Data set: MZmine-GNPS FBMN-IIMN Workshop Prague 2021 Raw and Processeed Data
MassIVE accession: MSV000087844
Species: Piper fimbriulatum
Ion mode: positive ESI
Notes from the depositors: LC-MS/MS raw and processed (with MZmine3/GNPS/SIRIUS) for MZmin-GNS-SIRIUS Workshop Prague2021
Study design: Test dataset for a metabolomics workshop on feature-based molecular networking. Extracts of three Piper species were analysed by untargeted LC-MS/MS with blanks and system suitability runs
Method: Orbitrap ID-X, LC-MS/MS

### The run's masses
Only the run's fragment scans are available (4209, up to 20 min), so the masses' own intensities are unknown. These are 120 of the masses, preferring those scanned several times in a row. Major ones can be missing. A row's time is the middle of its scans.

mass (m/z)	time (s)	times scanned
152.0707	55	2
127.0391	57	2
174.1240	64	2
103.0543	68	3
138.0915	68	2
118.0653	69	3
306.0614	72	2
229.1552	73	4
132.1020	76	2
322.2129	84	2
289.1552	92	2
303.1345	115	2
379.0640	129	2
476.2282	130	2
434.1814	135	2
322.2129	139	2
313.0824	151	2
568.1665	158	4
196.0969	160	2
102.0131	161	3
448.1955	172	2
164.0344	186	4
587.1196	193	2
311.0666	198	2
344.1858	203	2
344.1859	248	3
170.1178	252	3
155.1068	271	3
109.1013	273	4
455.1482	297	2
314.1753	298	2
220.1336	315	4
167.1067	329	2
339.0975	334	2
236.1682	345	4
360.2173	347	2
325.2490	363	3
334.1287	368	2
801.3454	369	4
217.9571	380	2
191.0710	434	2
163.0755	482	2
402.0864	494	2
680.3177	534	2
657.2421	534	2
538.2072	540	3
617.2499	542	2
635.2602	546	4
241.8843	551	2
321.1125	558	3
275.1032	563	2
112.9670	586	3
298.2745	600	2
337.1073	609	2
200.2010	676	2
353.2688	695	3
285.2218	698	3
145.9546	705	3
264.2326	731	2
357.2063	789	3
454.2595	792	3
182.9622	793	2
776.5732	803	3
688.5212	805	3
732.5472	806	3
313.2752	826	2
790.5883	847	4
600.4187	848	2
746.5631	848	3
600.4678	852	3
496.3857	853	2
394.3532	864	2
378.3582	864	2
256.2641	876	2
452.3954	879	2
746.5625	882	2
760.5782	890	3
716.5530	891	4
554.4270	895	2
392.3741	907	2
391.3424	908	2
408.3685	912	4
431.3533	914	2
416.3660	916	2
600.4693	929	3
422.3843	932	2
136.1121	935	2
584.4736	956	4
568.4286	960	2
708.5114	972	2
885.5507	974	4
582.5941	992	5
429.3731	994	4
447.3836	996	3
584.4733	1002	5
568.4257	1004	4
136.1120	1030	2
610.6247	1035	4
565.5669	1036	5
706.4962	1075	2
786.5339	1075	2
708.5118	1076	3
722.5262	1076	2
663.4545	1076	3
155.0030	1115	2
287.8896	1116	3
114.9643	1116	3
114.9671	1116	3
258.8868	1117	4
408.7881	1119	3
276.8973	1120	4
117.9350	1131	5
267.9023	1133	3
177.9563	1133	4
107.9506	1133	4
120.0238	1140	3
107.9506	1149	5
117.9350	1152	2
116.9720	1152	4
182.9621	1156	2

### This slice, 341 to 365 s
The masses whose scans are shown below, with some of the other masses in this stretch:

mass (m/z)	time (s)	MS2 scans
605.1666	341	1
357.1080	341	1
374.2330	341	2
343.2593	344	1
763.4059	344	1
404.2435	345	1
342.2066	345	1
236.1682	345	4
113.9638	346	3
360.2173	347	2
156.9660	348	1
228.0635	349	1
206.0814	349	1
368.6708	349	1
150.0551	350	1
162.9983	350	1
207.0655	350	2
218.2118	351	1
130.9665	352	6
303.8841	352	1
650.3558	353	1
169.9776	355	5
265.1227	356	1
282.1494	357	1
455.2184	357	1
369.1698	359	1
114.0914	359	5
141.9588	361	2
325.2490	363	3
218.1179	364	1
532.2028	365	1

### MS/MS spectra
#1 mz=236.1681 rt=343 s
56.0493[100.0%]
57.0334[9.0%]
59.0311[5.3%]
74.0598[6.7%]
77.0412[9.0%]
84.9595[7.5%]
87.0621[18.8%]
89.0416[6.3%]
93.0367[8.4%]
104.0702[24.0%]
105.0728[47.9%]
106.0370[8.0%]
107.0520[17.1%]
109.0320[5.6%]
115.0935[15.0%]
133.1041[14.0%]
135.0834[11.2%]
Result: Candidate ion formulas, none certain: C11H26NO2S+, score 0.74. The first would be C11H25NO2S as [M+H]+. Assuming C11H26NO2S+: fragments: 135.0834 C6H15OS+, 133.1041 C7H17S+, 109.0320 C3H9O2S+, 107.0520 C4H11OS+, 105.0728 C5H13S+, 104.0702 C4H10NO2+, 93.0367 C3H9OS+, 89.0416 C4H9S+, 77.0412 C3H9S+, 74.0598 C3H8NO+, 57.0334 C3H5O+, 56.0493 C3H6N+. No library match.

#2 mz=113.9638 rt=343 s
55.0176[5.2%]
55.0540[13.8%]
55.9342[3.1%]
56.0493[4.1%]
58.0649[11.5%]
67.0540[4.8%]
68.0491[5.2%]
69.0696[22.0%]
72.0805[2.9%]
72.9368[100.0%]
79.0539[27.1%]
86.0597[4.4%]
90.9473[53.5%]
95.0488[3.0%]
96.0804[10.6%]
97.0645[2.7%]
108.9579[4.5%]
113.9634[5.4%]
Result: Likely iron adduct ion: FeC2H4NO+. (p = 0.97)

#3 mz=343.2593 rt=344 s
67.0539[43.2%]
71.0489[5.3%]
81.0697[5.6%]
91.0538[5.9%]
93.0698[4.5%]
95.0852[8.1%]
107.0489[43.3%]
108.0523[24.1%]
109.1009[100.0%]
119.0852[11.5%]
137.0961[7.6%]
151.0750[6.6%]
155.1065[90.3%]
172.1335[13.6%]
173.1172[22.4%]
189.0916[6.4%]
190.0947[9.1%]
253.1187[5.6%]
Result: Best ion formula, uncertain: C18H35N2O4+. (p = 0.83).
Fragment ions:
m/z 67.0539 C5H7+
m/z 71.0489 C4H7O+
m/z 81.0697 C6H9+
m/z 91.0538 C7H7+
m/z 93.0698 C7H9+
m/z 95.0852 C7H11+
m/z 107.0489 C7H7O+
m/z 109.1009 C8H13+
m/z 119.0852 C9H11+
m/z 137.0961 C9H13O+
m/z 151.0750 C9H11O2+
m/z 155.1065 C9H15O2+
m/z 172.1335 C9H18NO2+
m/z 173.1172 C9H17O3+

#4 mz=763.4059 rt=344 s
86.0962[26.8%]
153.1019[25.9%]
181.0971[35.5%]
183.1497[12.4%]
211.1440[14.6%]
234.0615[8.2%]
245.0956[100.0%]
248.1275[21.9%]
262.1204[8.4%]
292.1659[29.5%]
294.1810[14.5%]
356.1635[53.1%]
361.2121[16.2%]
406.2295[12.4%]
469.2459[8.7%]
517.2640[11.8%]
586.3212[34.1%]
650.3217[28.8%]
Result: Small ions: 153.1019 C8H13N2O+, 86.0962 C5H12N+. Formula: undetermined. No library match.

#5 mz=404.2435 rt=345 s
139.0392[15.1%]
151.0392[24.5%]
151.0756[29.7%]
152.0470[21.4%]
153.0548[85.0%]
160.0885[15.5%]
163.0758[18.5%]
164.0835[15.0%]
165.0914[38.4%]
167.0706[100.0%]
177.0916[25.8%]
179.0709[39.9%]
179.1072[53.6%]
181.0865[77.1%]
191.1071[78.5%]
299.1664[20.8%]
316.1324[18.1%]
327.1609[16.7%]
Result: Best ion formula, uncertain: C23H34NO5+. The call may need more than this one scan. (p = 0.63).
Fragment ions:
m/z 139.0392 C7H7O3+
m/z 151.0392 C8H7O3+
m/z 151.0756 C9H11O2+
m/z 152.0470 C8H8O3+•
m/z 153.0548 C8H9O3+
m/z 160.0885 C11H12O+•
m/z 163.0758 C10H11O2+
m/z 164.0835 C10H12O2+•
m/z 165.0914 C10H13O2+
m/z 167.0706 C9H11O3+
m/z 179.1072 C11H15O2+
m/z 191.1071 C12H15O2+
m/z 299.1664 C22H21N+•

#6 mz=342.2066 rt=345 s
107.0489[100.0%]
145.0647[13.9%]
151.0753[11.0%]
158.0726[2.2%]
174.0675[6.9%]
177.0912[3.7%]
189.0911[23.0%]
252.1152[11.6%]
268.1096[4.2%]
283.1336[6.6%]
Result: Ion formula C21H28NO3+; adduct and structure open. (p = 1.00).
Fragment ions:
m/z 107.0489 C7H7O+
m/z 145.0647 C10H9O+
m/z 151.0753 C9H11O2+
m/z 189.0911 C12H13O2+

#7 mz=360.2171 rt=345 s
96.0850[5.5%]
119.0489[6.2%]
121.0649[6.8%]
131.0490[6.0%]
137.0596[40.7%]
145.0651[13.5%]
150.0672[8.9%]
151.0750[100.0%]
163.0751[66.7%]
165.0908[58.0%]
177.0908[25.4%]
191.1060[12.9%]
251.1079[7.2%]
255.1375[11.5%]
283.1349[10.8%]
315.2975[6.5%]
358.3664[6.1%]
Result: Ion formula C21H30NO4+; adduct and structure open. (p = 0.96).
Fragment ions:
m/z 119.0489 C8H7O+
m/z 121.0649 C8H9O+
m/z 131.0490 C9H7O+
m/z 137.0596 C8H9O2+
m/z 145.0651 C10H9O+
m/z 151.0750 C9H11O2+
m/z 163.0751 C10H11O2+
m/z 165.0908 C10H13O2+
m/z 177.0908 C11H13O2+
m/z 191.1060 C12H15O2+
m/z 255.1375 C17H19O2+

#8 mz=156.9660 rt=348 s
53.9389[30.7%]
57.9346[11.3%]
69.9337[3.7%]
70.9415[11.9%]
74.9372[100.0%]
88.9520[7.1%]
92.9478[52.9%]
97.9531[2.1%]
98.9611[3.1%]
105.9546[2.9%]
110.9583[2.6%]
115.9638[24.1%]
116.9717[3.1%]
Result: Reads as inorganic or metal-containing ion. (p = 0.80)

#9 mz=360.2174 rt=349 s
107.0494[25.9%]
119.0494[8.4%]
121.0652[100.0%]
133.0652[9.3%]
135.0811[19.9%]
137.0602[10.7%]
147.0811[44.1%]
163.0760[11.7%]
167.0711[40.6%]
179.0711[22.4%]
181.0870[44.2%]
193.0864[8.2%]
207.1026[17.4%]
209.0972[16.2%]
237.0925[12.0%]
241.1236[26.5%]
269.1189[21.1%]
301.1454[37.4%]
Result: Ion C21H30NO4+, likely [M+NH4]+ of C21H26O4; structure open.

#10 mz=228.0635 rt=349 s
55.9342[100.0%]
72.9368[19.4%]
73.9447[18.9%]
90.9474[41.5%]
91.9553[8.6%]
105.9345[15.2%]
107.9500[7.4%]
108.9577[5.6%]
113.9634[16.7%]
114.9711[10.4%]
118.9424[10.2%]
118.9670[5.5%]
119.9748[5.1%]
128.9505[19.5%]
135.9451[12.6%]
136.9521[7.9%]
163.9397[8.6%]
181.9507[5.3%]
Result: Likely iron adduct ion: FeC10H20S+. (p = 0.70)

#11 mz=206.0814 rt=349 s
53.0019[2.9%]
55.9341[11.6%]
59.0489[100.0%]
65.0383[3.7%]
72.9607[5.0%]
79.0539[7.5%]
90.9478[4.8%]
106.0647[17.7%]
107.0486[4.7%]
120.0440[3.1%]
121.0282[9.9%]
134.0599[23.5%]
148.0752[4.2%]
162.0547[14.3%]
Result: Best ion formula, uncertain: C11H12NO3+. (p = 0.54).
Fragment ions:
m/z 59.0489 C3H7O+
m/z 79.0539 C6H7+
m/z 106.0647 C7H8N+
m/z 107.0486 C7H7O+ (loss of C4H5NO2)
m/z 121.0282 C7H5O2+ (loss of C4H7NO)
m/z 134.0599 C8H8NO+ (loss of C3H4O2)
m/z 148.0752 C9H10NO+ (loss of C2H2O2)
m/z 162.0547 C9H8NO2+ (loss of C2H4O)

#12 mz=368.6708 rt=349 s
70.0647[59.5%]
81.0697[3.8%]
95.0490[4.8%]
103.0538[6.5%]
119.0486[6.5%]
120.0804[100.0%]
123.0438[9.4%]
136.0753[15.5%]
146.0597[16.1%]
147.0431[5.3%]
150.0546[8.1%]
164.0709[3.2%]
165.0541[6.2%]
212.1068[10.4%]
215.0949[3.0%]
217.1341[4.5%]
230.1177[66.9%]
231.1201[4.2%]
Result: Small ions: 136.0753 C8H10NO+, 123.0438 C7H7O2+, 120.0804 C8H10N+, 103.0538 C8H7+, 70.0647 C4H8N+. Formula: undetermined. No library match.

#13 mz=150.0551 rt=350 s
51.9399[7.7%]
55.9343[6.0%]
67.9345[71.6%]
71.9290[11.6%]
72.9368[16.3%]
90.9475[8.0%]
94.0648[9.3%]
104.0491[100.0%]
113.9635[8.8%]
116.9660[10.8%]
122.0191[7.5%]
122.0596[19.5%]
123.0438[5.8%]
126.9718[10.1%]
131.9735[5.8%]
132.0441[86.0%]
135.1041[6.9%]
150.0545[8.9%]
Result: Best ion formula, uncertain: C8H8NO2+. The call may need more than this one scan. (p = 0.54).
Possible structures for C8H7NO2 [M+H]+ (probability):
5,6-Dihydroxyindole, Oc1cc2cc[nH]c2cc1O: 0.15
not listed: 0.85
Fragment ions:
m/z 94.0648 C6H8N+ (loss of C2O2)
m/z 104.0491 C7H6N+ (loss of CH2O2)
m/z 122.0596 C7H8NO+ (loss of CO)
m/z 123.0438 C7H7O2+ (loss of HCN)
m/z 132.0441 C8H6NO+ (loss of H2O)
m/z 150.0545 C8H8NO2+ precursor

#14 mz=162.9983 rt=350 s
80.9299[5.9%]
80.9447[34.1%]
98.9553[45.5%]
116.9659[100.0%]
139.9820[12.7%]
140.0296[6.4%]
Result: Reads as inorganic or metal-containing ion. (p = 0.80)

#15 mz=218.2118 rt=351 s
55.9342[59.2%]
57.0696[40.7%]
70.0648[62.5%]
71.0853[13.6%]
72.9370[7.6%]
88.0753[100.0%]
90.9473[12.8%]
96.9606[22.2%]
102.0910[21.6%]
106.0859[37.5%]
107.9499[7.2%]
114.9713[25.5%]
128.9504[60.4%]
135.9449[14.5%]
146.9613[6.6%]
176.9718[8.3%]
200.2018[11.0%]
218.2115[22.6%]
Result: Ion formula C12H28NO2+; adduct and structure open. (p = 1.00).
Possible structures (probability):
2-[2-hydroxyethyl(octyl)amino]ethanol, CCCCCCCCN(CCO)CCO as [M+H]+: 0.34
Dodecanoic acid, CCCCCCCCCCCC(=O)O as [M+NH4]+: 0.25
not listed: 0.41
Fragment ions:
m/z 57.0696 C4H9+
m/z 70.0648 C4H8N+
m/z 71.0853 C5H11+
m/z 88.0753 C4H10NO+
m/z 102.0910 C5H12NO+
m/z 106.0859 C4H12NO2+
m/z 218.2115 C12H28NO2+ precursor

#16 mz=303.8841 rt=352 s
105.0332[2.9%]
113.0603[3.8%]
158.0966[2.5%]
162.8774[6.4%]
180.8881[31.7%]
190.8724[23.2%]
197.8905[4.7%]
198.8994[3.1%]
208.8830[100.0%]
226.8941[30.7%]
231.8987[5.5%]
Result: Reads as inorganic or metal-containing ion. (p = 0.80)

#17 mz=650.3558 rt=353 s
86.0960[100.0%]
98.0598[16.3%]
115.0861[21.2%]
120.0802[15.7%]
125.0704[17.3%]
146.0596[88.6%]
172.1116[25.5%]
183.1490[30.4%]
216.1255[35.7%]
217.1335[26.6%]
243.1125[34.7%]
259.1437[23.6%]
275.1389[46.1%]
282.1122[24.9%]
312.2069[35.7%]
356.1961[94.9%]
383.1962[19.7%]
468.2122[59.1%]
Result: Ion C35H48N5O7+, likely [M+H]+ of C35H47N5O7; structure open. (p = 0.70).
Fragment ions:
m/z 86.0960 C5H12N+
m/z 98.0598 C5H8NO+
m/z 115.0861 C5H11N2O+
m/z 120.0802 C8H10N+
m/z 125.0704 C6H9N2O+
m/z 146.0596 C9H8NO+
m/z 172.1116 C12H14N+
m/z 183.1490 C10H19N2O+
m/z 216.1255 C13H16N2O+•
m/z 217.1335 C13H17N2O+
m/z 243.1125 C14H15N2O2+
m/z 259.1437 C15H19N2O2+
m/z 275.1389 C15H19N2O3+
m/z 282.1122 C17H16NO3+
m/z 312.2069 C19H26N3O+
m/z 356.1961 C20H26N3O3+
m/z 383.1962 C22H27N2O4+
m/z 468.2122 C25H30N3O6+

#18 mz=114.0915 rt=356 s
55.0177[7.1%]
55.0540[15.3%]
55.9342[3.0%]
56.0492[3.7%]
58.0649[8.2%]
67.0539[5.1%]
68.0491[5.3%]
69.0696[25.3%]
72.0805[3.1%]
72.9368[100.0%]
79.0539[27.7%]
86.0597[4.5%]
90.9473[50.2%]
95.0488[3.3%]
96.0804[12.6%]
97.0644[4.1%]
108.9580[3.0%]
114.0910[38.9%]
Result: Ion C6H12NO+, likely [M+H]+ of C6H11NO; structure open. Some main peaks are unassigned, so the spectrum may be mixed.

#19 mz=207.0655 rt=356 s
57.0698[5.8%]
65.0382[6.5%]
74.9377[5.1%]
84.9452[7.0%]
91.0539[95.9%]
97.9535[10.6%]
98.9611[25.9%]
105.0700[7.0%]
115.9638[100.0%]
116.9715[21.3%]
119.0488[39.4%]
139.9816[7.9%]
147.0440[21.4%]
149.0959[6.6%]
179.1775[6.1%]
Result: Ion formula C11H11O4+; adduct and structure open. Some main peaks are unassigned, so the spectrum may be mixed.

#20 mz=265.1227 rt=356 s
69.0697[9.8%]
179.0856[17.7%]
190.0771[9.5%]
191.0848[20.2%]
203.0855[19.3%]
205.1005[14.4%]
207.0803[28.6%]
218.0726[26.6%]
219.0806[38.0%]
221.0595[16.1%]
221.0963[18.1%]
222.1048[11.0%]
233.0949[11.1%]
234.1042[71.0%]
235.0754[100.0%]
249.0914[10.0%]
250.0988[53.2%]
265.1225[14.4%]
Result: Ion formula C18H17O2+; adduct and structure open. (p = 1.00).
Fragment ions:
m/z 69.0697 C5H9+
m/z 179.0856 C14H11+ (loss of C4H6O2)
m/z 191.0848 C15H11+ (loss of C3H6O2)
m/z 203.0855 C16H11+ (loss of C2H6O2)
m/z 205.1005 C16H13+ (loss of C2H4O2)
m/z 207.0803 C15H11O+ (loss of C3H6O)
m/z 218.0726 C16H10O+•
m/z 219.0806 C16H11O+ (loss of C2H6O)
m/z 221.0595 C15H9O2+ (loss of C3H8)
m/z 221.0963 C16H13O+ (loss of C2H4O)
m/z 233.0949 C17H13O+ (loss of CH4O)
m/z 234.1042 C17H14O+•
m/z 235.0754 C16H11O2+ (loss of C2H6)
m/z 250.0988 C17H14O2+•
m/z 265.1225 C18H17O2+ precursor

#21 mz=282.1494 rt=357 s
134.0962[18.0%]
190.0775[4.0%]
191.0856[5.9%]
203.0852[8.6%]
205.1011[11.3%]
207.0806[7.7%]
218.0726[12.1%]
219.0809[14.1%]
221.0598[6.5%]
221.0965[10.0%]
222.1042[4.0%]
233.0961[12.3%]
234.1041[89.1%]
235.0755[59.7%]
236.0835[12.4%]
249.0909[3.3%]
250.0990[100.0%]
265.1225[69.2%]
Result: Ion C18H20NO2+, likely [M+H]+ of C18H19NO2; structure open. (p = 0.98). Likely class: Aporphines.
Fragment ions:
m/z 134.0962 C9H12N+
m/z 191.0856 C15H11+ (loss of C3H9NO2)
m/z 203.0852 C16H11+
m/z 205.1011 C16H13+ (loss of C2H7NO2)
m/z 207.0806 C15H11O+ (loss of C3H9NO)
m/z 218.0726 C16H10O+•
m/z 221.0965 C16H13O+ (loss of C2H7NO)
m/z 233.0961 C17H13O+
m/z 234.1041 C17H14O+•
m/z 236.0835 C16H12O2+•
m/z 250.0990 C17H14O2+•
m/z 265.1225 C18H17O2+ (loss of NH3)

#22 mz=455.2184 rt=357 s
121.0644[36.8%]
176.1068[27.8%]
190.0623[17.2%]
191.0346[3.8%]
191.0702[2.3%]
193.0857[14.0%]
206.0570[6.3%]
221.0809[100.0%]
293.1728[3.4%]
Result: Ion C25H31N2O6+, likely [M+H]+ of C25H30N2O6; structure open. (p = 0.87).
Fragment ions:
m/z 121.0644 C8H9O+
m/z 176.1068 C11H14NO+
m/z 190.0623 C11H10O3+•
m/z 193.0857 C11H13O3+
m/z 221.0809 C12H13O4+

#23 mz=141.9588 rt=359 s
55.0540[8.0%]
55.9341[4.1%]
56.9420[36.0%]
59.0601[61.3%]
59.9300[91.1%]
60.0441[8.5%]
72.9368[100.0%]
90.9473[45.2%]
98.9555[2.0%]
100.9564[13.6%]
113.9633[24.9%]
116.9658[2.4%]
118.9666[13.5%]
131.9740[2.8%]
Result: Reads as inorganic or metal-containing ion. (p = 0.80)

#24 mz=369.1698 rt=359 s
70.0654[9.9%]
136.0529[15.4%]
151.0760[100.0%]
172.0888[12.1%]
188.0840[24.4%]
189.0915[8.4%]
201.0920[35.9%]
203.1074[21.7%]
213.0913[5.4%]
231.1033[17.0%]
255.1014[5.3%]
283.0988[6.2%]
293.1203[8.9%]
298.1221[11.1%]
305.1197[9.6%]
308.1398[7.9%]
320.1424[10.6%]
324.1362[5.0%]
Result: Best ion formula, uncertain: C22H25O5+. Another ion of the same compound would help confirm this.

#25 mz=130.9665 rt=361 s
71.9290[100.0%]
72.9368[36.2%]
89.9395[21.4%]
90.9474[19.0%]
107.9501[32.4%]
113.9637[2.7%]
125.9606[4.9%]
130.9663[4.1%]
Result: Reads as inorganic or metal-containing ion. (p = 0.80)

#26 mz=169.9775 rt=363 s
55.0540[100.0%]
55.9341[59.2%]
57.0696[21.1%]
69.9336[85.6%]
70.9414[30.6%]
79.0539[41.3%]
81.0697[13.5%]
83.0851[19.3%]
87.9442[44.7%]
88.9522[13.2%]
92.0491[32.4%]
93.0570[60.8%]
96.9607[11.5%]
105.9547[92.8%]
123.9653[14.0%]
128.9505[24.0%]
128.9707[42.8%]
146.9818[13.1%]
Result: Formula: undetermined. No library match.

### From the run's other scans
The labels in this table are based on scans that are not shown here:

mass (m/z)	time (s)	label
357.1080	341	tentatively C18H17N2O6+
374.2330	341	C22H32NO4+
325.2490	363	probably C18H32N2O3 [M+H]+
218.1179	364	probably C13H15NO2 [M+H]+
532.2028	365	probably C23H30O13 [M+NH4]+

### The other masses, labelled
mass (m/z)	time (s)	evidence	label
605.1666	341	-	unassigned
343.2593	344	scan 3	tentatively C18H35N2O4+
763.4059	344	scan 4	unassigned
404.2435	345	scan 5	tentatively C23H34NO5+
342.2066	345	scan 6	C21H28NO3+
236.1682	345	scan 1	unassigned
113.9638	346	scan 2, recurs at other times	probably an iron adduct ion (perhaps background, or a peak's tail)
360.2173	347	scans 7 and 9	probably C21H26O4 [M+NH4]+
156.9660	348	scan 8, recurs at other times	probably an inorganic or metal-containing ion (perhaps background, or a peak's tail)
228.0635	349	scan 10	probably an iron adduct ion
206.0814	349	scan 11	tentatively C11H12NO3+
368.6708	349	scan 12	unassigned
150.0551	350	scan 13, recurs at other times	tentatively C8H8NO2+ (perhaps background, or a peak's tail)
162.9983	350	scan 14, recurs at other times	probably an inorganic or metal-containing ion (perhaps background, or a peak's tail)
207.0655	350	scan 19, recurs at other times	probably C11H11O4+ (the spectrum may be mixed) (perhaps background, or a peak's tail)
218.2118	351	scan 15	C12H28NO2+
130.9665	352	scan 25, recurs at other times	probably an inorganic or metal-containing ion (perhaps background, or a peak's tail)
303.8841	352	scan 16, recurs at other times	probably an inorganic or metal-containing ion (perhaps background, or a peak's tail)
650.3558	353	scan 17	probably C35H47N5O7 [M+H]+
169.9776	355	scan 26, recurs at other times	unassigned (perhaps background, or a peak's tail)
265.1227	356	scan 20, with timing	probably [M+H-NH3]+ of the molecule that gives 282.1494 (C18H19NO2)
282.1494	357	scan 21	probably C18H19NO2 [M+H]+
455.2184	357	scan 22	probably C25H30N2O6 [M+H]+
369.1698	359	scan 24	tentatively C22H25O5+
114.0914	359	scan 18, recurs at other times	probably C6H11NO [M+H]+ (the spectrum may be mixed) (perhaps background, or a peak's tail)
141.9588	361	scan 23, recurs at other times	probably an inorganic or metal-containing ion (perhaps background, or a peak's tail)

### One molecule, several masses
- At 357 s, 2 masses probably come from one molecule, C18H19NO2: 282.1494 [M+H]+ and 265.1227 [M+H-NH3]+.